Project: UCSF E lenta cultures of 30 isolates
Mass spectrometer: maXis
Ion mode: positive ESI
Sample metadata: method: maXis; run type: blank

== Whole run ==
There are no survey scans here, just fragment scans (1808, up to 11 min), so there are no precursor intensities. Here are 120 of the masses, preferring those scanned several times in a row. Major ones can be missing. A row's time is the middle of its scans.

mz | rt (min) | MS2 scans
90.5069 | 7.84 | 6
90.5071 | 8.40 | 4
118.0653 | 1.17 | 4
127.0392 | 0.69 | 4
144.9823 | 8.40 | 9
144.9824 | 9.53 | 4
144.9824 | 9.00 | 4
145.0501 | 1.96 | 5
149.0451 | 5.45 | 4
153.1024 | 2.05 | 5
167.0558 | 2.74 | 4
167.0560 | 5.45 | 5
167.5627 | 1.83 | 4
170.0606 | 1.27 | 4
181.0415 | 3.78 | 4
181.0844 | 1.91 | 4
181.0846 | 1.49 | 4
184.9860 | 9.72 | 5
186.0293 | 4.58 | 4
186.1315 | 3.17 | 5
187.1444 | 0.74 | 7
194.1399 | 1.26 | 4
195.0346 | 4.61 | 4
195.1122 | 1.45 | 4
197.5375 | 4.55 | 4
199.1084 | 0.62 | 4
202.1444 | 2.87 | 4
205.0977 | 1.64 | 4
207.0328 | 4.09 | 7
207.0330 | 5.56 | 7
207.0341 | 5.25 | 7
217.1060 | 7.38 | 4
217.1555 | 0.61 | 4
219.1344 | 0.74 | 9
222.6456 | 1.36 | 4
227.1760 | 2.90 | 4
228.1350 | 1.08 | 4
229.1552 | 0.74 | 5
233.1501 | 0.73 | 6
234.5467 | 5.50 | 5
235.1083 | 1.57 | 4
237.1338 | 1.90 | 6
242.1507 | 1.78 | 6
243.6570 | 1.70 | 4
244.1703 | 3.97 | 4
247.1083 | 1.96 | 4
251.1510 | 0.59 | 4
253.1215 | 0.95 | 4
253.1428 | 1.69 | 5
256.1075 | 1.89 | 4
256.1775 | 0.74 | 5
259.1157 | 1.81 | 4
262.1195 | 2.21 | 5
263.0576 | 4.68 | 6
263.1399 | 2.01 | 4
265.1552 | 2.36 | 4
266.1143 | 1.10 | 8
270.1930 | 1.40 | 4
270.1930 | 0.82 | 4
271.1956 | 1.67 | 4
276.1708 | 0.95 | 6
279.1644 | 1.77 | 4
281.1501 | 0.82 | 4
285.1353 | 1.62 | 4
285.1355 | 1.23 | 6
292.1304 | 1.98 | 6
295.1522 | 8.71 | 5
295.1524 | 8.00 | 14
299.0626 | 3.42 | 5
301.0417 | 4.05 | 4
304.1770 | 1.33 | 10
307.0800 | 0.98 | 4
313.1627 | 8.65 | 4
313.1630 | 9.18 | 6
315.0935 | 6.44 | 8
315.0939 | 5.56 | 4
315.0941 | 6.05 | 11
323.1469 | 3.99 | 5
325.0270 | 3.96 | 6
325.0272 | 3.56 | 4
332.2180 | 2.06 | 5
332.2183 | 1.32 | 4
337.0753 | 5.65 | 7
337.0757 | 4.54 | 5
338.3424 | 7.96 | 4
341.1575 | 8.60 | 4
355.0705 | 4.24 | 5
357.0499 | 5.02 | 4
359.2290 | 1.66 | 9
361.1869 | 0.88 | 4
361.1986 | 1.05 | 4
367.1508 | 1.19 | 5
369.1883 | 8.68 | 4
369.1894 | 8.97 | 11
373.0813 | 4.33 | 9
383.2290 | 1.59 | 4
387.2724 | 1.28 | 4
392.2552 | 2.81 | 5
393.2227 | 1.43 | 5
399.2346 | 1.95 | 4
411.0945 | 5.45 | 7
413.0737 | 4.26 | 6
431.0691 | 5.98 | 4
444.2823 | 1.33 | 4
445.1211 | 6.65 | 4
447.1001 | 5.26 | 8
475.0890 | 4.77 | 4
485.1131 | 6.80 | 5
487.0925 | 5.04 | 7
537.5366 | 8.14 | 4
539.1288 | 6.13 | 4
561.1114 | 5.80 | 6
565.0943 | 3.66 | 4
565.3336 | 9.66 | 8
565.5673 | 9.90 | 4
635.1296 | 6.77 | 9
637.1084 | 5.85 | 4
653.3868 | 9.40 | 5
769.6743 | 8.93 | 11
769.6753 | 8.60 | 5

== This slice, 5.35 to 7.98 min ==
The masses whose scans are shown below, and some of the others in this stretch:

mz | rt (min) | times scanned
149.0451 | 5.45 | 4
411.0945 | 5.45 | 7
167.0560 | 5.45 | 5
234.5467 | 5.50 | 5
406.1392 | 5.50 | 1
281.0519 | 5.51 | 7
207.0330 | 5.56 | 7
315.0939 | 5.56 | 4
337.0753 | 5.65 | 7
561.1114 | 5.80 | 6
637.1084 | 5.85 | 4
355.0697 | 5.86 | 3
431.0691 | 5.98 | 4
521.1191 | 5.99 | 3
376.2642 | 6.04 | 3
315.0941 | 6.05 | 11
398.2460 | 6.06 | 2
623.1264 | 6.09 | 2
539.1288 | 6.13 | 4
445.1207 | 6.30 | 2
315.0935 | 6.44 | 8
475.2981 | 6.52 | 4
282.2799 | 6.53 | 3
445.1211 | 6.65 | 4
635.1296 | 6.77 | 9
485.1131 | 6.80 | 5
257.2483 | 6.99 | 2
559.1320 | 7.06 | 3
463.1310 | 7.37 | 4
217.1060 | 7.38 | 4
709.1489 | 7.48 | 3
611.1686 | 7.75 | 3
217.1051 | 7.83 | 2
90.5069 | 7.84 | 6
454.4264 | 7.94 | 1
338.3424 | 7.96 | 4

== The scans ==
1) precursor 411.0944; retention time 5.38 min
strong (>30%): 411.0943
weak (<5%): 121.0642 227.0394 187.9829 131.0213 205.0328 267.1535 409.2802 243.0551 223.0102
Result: Best ion formula, uncertain: C20H15F3N2NaO3+. Another ion of the same compound would help confirm this. (p = 0.73).
Annotated peaks:
- 121.0642 C8H9O+
- 131.0213 C5H4N2NaO+
- 411.0943 precursor

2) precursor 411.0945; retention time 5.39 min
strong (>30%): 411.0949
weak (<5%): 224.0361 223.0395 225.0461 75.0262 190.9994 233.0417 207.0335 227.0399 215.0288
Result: Reads as metal adduct ion. (p = 0.54)

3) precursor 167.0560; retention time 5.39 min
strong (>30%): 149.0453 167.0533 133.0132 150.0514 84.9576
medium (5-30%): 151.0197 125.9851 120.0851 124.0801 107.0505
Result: Reads as siloxane background ion. A better scan would help confirm this. (p = 0.93)

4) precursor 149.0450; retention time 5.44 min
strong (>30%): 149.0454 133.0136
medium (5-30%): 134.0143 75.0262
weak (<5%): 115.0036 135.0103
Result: Best ion formula, uncertain: C5H9O5+. A better scan would help confirm this. (p = 0.87).
Annotated peaks:
- 115.0036 C4H3O4+
- 133.0136 C4H5O5+ (loss of CH4)
- 149.0454 precursor

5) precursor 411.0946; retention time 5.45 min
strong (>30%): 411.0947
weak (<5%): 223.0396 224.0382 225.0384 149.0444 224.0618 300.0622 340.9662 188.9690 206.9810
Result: Reads as metal adduct ion. (p = 0.54)

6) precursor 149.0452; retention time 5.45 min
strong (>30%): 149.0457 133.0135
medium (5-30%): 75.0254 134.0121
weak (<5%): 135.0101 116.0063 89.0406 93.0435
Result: Ion formula C5H9O5+; adduct and structure open. A better scan would help confirm this. (p = 0.94).
Annotated peaks:
- 133.0135 C4H5O5+ (loss of CH4)
- 149.0457 precursor

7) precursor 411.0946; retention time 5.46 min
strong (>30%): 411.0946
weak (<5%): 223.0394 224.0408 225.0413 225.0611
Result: Best ion formula, uncertain: C20H15F3N2NaO3+. Another ion of the same compound would help confirm this. (p = 0.79).
Annotated peaks:
- 225.0611 C9H9F3N2Na+
- 411.0946 precursor

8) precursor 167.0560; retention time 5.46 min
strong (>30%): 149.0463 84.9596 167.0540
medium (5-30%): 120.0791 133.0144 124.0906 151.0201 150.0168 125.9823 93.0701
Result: Reads as siloxane background ion. A better scan would help confirm this. (p = 0.93)

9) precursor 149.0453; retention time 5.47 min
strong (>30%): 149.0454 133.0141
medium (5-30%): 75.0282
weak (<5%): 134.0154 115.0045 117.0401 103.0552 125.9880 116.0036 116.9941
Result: Ion formula C5H9O5+; adduct and structure open. A better scan would help confirm this. (p = 0.94).
Annotated peaks:
- 133.0141 C4H5O5+ (loss of CH4)
- 149.0454 precursor

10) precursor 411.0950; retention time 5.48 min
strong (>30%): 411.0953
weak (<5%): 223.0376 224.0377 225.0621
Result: Best ion formula, uncertain: C20H15F3N2NaO3+. Another ion of the same compound would help confirm this. (p = 0.73).
Annotated peaks:
- 225.0621 C9H9F3N2Na+
- 411.0953 precursor

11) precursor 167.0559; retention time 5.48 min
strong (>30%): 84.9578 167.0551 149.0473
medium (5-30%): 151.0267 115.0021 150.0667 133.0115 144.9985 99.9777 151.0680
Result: Reads as siloxane background ion. A better scan would help confirm this. (p = 0.93)

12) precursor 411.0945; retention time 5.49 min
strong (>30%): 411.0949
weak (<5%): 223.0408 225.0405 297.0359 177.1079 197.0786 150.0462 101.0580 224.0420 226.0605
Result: Best ion formula, uncertain: C20H15F3N2NaO3+. Another ion of the same compound would help confirm this. (p = 0.57)

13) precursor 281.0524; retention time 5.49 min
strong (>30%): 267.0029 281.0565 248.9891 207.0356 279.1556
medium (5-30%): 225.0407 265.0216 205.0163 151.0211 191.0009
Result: Not annotated.

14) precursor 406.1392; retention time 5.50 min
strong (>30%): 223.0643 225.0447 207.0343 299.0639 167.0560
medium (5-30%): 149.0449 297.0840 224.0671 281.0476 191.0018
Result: C17H25N3NaO5S+ fits the precursor's mass; [M+Na]+ of C17H25N3O5S. Structure not assigned.
Annotated peaks:
- 149.0449 C5H9O5+
- 191.0018 C6H7O5S+
- 207.0343 C10H9NO2S+•
- 223.0643 C8H15O5S+
- 225.0447 C11H10N2NaS+

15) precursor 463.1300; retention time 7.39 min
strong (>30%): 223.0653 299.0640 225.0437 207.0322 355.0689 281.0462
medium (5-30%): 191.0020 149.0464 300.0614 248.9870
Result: Reads as siloxane background ion. (p = 0.92)

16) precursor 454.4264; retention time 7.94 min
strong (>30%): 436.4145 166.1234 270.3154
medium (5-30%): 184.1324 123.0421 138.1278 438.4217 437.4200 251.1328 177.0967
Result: Ion formula C28H56NO3+; adduct and structure open. (p = 0.91).
Annotated peaks:
- 138.1278 C9H16N+
- 166.1234 C10H16NO+
- 270.3154 C18H40N+
- 436.4145 C28H54NO2+ (loss of H2O)

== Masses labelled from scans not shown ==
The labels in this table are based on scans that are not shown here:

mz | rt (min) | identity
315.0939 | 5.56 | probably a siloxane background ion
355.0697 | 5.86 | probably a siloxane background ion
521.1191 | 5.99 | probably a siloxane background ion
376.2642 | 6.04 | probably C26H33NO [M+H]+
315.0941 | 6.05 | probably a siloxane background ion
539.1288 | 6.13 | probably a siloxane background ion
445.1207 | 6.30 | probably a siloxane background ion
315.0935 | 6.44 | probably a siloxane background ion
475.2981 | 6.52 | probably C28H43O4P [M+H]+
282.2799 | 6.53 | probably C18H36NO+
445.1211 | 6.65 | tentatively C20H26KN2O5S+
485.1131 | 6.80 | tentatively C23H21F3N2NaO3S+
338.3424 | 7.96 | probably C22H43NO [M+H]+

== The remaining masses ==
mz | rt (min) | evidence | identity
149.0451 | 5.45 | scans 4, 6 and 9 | tentatively C5H9O5+
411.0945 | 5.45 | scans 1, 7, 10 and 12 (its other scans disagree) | tentatively C20H15F3N2NaO3+
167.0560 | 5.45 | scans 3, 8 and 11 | probably a siloxane background ion
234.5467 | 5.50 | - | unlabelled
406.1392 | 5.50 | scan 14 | probably C17H25N3O5S [M+Na]+
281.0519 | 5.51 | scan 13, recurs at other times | unlabelled (perhaps background, or a peak's tail)
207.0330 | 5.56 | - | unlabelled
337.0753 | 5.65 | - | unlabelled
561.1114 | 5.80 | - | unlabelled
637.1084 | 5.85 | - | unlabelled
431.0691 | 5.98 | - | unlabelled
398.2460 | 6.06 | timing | probably [M+Na]+ of the molecule that gives 376.2642 (C26H33NO)
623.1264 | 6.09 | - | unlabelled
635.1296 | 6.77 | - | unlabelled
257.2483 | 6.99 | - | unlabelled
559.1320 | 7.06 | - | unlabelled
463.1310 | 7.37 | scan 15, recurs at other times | probably a siloxane background ion (perhaps background, or a peak's tail)
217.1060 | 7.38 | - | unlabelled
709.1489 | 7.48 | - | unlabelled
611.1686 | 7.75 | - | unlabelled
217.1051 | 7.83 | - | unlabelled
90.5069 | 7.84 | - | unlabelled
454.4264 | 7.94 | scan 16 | C28H56NO3+

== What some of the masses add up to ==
- At 6.04 min, 2 masses probably come from one molecule, C26H33NO: 376.2642 [M+H]+ and 398.2460 [M+Na]+.